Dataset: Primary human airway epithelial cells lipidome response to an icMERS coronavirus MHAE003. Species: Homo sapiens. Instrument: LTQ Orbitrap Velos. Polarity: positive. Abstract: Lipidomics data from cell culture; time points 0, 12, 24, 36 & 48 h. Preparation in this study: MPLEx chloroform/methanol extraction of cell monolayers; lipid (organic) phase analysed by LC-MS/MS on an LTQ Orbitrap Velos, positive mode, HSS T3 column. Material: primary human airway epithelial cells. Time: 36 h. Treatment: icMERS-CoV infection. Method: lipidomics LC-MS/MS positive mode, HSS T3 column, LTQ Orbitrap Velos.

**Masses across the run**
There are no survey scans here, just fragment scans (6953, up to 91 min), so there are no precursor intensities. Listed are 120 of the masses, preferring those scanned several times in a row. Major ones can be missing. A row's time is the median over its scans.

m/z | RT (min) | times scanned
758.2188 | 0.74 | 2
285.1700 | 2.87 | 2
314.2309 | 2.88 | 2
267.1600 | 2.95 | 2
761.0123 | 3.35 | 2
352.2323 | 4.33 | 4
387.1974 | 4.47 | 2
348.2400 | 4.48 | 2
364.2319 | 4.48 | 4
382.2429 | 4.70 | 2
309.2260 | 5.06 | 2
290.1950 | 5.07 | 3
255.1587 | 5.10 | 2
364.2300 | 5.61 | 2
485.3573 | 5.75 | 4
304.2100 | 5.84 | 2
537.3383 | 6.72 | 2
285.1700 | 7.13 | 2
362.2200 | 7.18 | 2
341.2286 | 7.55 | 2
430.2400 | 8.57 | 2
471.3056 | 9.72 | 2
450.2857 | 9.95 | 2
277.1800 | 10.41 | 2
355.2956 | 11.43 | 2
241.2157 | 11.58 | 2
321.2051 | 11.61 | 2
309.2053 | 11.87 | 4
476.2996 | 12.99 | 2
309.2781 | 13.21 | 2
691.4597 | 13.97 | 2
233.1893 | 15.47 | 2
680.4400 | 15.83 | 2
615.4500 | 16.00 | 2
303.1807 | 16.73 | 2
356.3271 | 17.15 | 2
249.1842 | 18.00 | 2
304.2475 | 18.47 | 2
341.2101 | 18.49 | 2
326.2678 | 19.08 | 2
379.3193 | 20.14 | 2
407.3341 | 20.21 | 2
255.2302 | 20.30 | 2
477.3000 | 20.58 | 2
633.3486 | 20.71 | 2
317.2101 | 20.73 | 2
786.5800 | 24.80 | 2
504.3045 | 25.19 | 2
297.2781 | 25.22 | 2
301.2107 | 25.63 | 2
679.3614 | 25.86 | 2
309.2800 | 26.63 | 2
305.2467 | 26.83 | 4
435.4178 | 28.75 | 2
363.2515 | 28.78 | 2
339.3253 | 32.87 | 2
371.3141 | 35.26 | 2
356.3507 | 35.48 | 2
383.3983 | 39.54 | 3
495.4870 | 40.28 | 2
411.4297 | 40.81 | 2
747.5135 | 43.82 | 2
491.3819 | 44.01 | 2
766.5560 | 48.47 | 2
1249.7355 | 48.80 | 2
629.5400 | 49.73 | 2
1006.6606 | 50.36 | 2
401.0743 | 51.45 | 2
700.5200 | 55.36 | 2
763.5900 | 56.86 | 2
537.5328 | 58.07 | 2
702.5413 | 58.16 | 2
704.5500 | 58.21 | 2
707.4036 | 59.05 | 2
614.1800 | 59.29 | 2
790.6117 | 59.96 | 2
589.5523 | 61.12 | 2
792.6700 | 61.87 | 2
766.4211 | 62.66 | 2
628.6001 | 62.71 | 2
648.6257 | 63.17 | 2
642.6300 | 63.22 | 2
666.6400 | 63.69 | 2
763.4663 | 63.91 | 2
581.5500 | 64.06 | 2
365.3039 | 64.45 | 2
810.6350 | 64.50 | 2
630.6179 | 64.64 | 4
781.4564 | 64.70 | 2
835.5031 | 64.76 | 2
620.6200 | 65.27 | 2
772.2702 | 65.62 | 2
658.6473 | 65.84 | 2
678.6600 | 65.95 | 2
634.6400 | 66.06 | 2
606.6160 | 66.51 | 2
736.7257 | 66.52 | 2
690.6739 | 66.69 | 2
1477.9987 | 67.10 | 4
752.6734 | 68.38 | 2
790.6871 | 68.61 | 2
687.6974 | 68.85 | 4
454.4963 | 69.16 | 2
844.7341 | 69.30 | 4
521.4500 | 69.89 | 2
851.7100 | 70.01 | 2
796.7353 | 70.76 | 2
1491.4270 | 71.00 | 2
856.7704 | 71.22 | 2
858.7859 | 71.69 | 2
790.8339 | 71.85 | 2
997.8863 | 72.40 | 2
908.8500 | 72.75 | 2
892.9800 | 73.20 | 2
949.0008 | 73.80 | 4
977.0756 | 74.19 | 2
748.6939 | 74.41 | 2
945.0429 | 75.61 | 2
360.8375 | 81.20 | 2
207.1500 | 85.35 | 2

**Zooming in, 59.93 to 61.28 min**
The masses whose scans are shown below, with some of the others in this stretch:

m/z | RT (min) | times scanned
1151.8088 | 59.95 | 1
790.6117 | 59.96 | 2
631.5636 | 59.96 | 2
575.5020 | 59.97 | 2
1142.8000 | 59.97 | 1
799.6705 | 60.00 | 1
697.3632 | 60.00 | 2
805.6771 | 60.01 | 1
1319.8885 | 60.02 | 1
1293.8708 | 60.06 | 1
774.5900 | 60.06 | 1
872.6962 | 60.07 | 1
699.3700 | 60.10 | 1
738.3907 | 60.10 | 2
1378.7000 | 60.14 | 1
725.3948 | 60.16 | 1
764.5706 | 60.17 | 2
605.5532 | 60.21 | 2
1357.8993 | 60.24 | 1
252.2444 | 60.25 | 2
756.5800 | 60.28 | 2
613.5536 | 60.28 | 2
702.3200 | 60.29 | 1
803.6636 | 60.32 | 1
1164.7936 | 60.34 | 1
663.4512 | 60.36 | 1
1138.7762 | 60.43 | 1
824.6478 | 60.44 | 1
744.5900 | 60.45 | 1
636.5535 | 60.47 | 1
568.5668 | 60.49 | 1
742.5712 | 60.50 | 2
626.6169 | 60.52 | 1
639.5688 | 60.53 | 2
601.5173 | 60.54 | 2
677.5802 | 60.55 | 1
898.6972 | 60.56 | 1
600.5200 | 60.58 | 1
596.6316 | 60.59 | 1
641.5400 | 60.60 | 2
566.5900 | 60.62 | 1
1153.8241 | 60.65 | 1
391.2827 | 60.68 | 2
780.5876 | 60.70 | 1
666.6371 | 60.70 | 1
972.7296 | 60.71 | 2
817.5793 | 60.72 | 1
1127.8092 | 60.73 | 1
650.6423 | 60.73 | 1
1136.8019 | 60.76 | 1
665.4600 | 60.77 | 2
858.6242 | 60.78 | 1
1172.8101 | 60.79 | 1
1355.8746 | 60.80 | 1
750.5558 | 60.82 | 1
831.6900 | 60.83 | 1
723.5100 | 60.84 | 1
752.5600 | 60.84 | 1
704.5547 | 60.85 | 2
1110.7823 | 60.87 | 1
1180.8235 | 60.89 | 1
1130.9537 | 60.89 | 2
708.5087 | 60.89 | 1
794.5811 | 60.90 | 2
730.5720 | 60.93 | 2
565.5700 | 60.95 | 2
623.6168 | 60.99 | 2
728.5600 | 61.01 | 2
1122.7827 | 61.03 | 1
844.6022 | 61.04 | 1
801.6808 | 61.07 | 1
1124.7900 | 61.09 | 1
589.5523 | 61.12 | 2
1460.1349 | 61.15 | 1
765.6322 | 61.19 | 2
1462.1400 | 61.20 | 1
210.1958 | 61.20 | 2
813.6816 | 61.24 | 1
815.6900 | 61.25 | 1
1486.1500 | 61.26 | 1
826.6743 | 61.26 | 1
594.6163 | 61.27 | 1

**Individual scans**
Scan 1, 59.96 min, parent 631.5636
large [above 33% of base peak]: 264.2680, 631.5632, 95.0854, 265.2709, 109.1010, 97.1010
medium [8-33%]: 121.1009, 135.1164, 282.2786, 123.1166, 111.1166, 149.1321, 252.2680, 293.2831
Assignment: Ion formula probably C41H75O4+. This scan alone may not settle the call.
Fragment ions:
- 631.5632: C41H75O4+ precursor
- 293.2831: C20H37O+
- 149.1321: C11H17+
- 135.1164: C10H15+
- 123.1166: C9H15+
- 121.1009: C9H13+
- 111.1166: C8H15+
- 109.1010: C8H13+
- 97.1010: C7H13+
- 95.0854: C7H11+

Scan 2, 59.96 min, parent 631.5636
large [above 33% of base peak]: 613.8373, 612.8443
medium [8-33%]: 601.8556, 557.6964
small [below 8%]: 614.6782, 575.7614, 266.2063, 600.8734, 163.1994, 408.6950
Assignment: The ion is C41H75O4+. This scan alone may not settle the call. Some main peaks are unassigned, so the spectrum may be mixed.

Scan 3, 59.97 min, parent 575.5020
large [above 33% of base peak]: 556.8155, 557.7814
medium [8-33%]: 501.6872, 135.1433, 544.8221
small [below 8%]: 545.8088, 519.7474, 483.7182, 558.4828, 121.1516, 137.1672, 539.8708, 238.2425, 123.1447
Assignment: Reads as inorganic or metal-containing ion.

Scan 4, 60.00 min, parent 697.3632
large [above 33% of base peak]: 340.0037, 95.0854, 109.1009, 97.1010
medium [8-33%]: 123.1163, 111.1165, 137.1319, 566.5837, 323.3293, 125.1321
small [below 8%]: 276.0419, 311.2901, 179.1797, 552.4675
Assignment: By mass alone: 137.1319 C10H17+, 125.1321 C9H17+, 123.1163 C9H15+, 111.1165 C8H15+, 109.1009 C8H13+, 97.1010 C7H13+, 95.0854 C7H11+.

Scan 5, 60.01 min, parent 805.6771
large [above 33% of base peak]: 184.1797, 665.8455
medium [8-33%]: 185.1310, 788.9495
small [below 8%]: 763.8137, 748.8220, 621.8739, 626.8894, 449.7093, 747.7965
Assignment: Ion formula probably C45H94N2O7P+. This scan alone may not settle the call. Some main peaks are unassigned, so the spectrum may be mixed.

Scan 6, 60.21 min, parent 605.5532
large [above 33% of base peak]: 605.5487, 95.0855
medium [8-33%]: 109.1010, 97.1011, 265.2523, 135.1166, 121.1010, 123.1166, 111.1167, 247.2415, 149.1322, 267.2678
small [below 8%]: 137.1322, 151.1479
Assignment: By mass alone: 151.1479 C11H19+, 149.1322 C11H17+, 137.1322 C10H17+, 135.1166 C10H15+, 123.1166 C9H15+, 121.1010 C9H13+, 111.1167 C8H15+, 109.1010 C8H13+, 97.1011 C7H13+, 95.0855 C7H11+.

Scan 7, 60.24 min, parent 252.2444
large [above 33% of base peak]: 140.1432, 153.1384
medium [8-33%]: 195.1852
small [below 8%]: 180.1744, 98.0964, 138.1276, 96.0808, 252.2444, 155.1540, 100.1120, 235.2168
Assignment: By mass alone: 153.1384 C9H17N2+, 140.1432 C9H18N+, 138.1276 C9H16N+, 98.0964 C6H12N+.

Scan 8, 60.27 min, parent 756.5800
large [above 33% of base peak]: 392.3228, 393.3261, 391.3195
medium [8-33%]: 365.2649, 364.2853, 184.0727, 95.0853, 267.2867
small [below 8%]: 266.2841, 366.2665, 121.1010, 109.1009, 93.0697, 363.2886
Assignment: By mass alone: 121.1010 C9H13+, 109.1009 C8H13+, 95.0853 C7H11+, 93.0697 C7H9+.

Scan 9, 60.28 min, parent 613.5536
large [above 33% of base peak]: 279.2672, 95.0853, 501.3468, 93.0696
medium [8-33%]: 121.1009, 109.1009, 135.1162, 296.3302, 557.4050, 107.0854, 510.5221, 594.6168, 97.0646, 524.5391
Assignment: By mass alone: 135.1162 C10H15+, 121.1009 C9H13+, 109.1009 C8H13+, 107.0854 C8H11+, 97.0646 C6H9O+, 95.0853 C7H11+, 93.0696 C7H9+.

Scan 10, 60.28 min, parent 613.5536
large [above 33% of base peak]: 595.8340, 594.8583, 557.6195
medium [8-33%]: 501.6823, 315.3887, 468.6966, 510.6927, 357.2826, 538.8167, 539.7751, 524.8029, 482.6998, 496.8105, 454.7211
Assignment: Reads as inorganic or metal-containing ion.

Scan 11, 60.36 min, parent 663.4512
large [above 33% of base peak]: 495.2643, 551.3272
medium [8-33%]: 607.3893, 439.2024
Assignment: Likely Tris(2,4-di-tert-butylphenyl)phosphate, CC(C)(C)c1ccc(OP(=O)(Oc2ccc(C(C)(C)C)cc2C(C)(C)C)Oc2ccc(C(C)(C)C)cc2C(C)(C)C)c(C(C)(C)C)c1 (C42H63O4P, [M+H]+). Class: Organic phosphoric acids and derivatives.
Fragment ions:
- 607.3893: C38H56O4P+ loss of C4H8
- 551.3272: C34H48O4P+ loss of C8H16
- 495.2643: C30H40O4P+ loss of C12H24
- 439.2024: C26H32O4P+
Structure candidates for C42H63O4P [M+H]+, most likely first:
- Tris(2,4-di-tert-butylphenyl)phosphate, CC(C)(C)c1ccc(OP(=O)(Oc2ccc(C(C)(C)C)cc2C(C)(C)C)Oc2ccc(C(C)(C)C)cc2C(C)(C)C)c(C(C)(C)C)c1 (0.80)
- tris(3,5-ditert-butylphenyl) phosphate, CC(C)(C)c1cc(OP(=O)(Oc2cc(C(C)(C)C)cc(C(C)(C)C)c2)Oc2cc(C(C)(C)C)cc(C(C)(C)C)c2)cc(C(C)(C)C)c1 (0.04)
- other (0.16)

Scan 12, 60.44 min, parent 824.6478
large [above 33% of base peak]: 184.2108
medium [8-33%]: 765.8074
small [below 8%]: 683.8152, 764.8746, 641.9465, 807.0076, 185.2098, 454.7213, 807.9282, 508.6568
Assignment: Ion formula probably C48H91NO7P+. This scan alone may not settle the call. Some main peaks are unassigned, so the spectrum may be mixed.

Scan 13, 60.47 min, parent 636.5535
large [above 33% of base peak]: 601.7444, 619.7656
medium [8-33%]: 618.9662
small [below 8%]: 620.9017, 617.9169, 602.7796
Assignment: The ion is C39H74NO5+. This scan alone may not settle the call. Some main peaks are unassigned, so the spectrum may be mixed.

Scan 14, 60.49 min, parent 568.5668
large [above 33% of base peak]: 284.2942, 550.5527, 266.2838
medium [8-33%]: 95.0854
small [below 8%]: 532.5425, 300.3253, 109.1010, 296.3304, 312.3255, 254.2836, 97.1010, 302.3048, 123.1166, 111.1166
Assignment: Ion formula probably C36H74NO3+. This spectrum alone may not be enough to confirm it.
Fragment ions:
- 550.5527: C36H72NO2+ loss of H2O
- 532.5425: C36H70NO+ loss of 2 H2O
- 312.3255: C20H42NO+
- 300.3253: C19H42NO+
- 296.3304: C20H42N+
- 284.2942: C18H38NO+
- 266.2838: C18H36N+
- 254.2836: C17H36N+
- 109.1010: C8H13+
- 97.1010: C7H13+
- 95.0854: C7H11+

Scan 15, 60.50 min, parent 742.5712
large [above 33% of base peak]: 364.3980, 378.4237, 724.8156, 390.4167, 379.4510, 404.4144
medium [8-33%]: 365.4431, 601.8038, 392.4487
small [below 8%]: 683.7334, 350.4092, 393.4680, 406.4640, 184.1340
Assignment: Ion formula probably C42H81NO7P+. Some main peaks are unassigned, so the spectrum may be mixed.

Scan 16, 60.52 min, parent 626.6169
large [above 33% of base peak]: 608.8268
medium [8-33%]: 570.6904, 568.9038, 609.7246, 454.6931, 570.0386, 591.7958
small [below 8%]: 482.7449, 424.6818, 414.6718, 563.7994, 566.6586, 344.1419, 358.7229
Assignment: Reads as inorganic or metal-containing ion.

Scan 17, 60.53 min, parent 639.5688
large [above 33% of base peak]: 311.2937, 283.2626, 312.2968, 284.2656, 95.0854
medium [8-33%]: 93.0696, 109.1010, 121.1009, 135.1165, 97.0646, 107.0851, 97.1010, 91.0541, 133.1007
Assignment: Reads as inorganic or metal-containing ion. This scan alone may not settle the call.

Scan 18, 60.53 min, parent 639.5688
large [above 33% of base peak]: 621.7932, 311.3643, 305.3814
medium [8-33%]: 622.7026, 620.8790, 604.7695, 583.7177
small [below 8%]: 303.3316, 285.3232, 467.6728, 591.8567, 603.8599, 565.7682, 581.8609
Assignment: Reads as inorganic or metal-containing ion.

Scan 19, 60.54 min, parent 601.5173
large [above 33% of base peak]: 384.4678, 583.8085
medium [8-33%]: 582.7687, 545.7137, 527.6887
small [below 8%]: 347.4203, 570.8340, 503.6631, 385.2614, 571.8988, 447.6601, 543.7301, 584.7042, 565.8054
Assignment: Reads as inorganic or metal-containing ion.

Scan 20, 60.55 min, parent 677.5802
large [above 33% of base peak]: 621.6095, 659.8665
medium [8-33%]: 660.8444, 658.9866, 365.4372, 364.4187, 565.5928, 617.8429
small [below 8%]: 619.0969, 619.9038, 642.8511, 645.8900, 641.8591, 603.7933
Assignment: Reads as inorganic or metal-containing ion.

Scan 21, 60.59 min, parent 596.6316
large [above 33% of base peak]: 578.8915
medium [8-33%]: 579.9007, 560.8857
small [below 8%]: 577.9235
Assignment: Ion formula probably C39H82NO2+.

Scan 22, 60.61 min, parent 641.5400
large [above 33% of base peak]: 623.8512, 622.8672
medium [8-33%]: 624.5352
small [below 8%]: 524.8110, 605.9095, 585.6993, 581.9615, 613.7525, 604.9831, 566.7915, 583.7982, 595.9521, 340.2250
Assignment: Reads as inorganic or metal-containing ion.

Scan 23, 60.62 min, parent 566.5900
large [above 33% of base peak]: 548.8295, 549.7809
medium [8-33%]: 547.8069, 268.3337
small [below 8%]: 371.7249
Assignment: Reads as inorganic or metal-containing ion. This scan alone may not settle the call.

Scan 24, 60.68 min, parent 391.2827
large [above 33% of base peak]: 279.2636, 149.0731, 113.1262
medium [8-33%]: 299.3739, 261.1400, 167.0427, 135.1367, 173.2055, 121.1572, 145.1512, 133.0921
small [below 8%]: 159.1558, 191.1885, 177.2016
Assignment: Ion formula probably C24H39O4+. This scan alone may not settle the call.

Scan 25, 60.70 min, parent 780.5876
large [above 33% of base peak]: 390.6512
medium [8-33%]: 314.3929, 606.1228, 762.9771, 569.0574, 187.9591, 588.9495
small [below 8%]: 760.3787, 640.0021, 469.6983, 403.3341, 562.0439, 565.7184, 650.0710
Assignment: Ion formula probably C45H83NO7P+. Some main peaks are unassigned, so the spectrum may be mixed.

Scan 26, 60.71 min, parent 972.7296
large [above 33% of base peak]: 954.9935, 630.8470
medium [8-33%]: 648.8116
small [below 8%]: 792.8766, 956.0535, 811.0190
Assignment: Ion formula probably C54H102NO13+. This scan alone may not settle the call. Some main peaks are unassigned, so the spectrum may be mixed.

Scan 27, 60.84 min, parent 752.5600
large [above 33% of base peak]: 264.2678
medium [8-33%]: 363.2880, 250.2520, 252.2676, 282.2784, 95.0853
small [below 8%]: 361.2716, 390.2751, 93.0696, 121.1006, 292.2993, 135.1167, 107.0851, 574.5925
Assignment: Ion formula probably C43H79NO7P+.
Fragment ions:
- 390.2751: C20H41NO4P+
- 363.2880: C23H39O3+
- 361.2716: C23H37O3+
- 292.2993: C20H38N+
- 282.2784: C18H36NO+
- 264.2678: C18H34N+
- 252.2676: C17H34N+
- 250.2520: C17H32N+
- 135.1167: C10H15+
- 121.1006: C9H13+
- 107.0851: C8H11+
- 95.0853: C7H11+
- 93.0696: C7H9+

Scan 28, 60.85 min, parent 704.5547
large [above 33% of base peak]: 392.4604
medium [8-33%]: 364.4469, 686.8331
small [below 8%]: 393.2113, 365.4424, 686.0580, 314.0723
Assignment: Ion formula probably C39H79NO7P+. This scan alone may not settle the call.

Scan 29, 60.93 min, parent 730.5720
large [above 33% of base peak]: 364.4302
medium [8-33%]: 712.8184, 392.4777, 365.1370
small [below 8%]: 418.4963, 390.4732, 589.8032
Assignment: Ion formula probably C41H81NO7P+. This scan alone may not settle the call. Some main peaks are unassigned, so the spectrum may be mixed.

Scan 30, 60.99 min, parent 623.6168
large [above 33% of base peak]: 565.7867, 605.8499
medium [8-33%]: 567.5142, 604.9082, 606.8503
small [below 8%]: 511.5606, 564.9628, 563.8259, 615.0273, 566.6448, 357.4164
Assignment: Reads as inorganic or metal-containing ion.

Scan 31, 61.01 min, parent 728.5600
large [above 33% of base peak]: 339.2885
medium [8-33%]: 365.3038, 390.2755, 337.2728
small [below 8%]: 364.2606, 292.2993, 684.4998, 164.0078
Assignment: Ion formula probably C41H79NO7P+. Class: Glycerophospholipids.
Fragment ions:
- 390.2755: C20H41NO4P+
- 365.3038: C23H41O3+
- 364.2606: C18H39NO4P+
- 339.2885: C21H39O3+
- 337.2728: C21H37O3+

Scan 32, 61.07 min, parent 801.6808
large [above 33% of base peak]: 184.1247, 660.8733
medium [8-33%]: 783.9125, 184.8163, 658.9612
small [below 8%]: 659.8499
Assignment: Likely formula C46H94N2O6P ([M]+, ion C46H94N2O6P+).

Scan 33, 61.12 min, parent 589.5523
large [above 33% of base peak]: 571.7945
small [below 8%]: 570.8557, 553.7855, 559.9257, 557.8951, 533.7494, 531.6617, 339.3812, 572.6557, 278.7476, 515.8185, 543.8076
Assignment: Reads as inorganic or metal-containing ion.

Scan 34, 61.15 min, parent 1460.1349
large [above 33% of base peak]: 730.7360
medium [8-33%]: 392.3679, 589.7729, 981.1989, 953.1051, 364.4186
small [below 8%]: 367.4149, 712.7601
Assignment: Ion formula probably C82H161N2O14P2+. Another ion of the same compound would help confirm this. Some main peaks are unassigned, so the spectrum may be mixed.

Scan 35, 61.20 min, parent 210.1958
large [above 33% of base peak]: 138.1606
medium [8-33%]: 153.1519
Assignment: The ion is C12H24N3+. This scan alone may not settle the call. Some main peaks are unassigned, so the spectrum may be mixed.

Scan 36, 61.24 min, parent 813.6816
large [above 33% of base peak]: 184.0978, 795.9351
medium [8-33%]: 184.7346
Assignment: Ion formula probably C47H94N2O6P+. This scan alone may not settle the call.

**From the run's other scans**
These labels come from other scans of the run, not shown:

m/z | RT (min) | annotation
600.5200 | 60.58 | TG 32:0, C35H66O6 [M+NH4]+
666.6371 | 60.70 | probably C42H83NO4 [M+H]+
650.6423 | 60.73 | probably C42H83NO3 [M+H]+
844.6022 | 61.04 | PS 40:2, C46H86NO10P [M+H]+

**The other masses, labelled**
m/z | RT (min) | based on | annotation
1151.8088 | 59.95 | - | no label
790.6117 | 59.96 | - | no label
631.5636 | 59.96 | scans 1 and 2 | tentatively C41H75O4+
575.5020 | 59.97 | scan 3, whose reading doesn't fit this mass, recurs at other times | no label (perhaps background, or a peak's tail)
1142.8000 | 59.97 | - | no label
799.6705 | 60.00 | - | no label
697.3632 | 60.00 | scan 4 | no label
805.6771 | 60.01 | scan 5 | tentatively C45H94N2O7P+ (the spectrum may be mixed)
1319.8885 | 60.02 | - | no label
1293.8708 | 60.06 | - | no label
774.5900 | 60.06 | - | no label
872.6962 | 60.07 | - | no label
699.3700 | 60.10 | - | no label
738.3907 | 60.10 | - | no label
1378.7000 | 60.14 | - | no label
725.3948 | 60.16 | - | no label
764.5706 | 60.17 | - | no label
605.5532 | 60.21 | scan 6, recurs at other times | no label (perhaps background, or a peak's tail)
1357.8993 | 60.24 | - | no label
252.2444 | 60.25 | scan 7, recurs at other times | no label (perhaps background, or a peak's tail)
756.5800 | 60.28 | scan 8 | no label
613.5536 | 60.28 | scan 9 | no label
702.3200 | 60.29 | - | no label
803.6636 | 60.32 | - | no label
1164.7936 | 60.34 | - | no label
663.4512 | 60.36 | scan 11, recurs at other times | likely Tris(2,4-di-tert-butylphenyl)phosphate, C42H63O4P [M+H]+, usually a lab contaminant (perhaps background, or a peak's tail)
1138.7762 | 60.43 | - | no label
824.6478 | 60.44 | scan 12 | tentatively C48H91NO7P+ (the spectrum may be mixed)
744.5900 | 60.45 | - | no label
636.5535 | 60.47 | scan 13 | probably C39H74NO5+ (the spectrum may be mixed)
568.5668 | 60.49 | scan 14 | tentatively C36H74NO3+
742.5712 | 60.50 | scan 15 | tentatively C42H81NO7P+ (the spectrum may be mixed)
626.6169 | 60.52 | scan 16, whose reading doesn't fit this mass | no label
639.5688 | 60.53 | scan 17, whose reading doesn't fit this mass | no label
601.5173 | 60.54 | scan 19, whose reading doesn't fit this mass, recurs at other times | no label (perhaps background, or a peak's tail)
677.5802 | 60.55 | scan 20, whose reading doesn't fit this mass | no label
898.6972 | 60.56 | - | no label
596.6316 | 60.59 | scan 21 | tentatively C39H82NO2+
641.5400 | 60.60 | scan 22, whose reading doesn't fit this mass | no label
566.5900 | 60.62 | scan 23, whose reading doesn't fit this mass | no label
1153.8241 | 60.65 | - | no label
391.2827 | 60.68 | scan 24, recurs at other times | tentatively C24H39O4+ (perhaps background, or a peak's tail)
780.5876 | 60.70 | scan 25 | tentatively C45H83NO7P+ (the spectrum may be mixed)
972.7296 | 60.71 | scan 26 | tentatively C54H102NO13+ (the spectrum may be mixed)
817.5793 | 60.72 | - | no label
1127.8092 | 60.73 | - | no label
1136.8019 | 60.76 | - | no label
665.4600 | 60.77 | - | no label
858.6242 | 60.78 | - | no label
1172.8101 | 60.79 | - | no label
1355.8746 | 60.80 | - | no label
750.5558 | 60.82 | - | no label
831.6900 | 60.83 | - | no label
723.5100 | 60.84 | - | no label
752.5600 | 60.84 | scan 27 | tentatively C43H79NO7P+
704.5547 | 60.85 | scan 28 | tentatively C39H79NO7P+
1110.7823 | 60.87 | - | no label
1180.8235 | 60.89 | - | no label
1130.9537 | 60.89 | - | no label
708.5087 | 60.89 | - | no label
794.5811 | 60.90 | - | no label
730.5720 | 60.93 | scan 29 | tentatively C41H81NO7P+ (the spectrum may be mixed)
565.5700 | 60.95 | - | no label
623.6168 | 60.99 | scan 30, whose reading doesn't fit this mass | no label
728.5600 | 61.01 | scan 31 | tentatively C41H79NO7P+
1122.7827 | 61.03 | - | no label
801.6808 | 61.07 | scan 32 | probably C46H94N2O6P [M]+
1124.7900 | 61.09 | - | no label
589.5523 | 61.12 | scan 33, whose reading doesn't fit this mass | no label
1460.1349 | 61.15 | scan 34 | tentatively C82H161N2O14P2+ (the spectrum may be mixed)
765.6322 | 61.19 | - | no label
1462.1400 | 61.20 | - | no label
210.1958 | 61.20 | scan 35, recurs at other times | probably C12H24N3+ (the spectrum may be mixed) (perhaps background, or a peak's tail)
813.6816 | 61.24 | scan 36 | tentatively C47H94N2O6P+
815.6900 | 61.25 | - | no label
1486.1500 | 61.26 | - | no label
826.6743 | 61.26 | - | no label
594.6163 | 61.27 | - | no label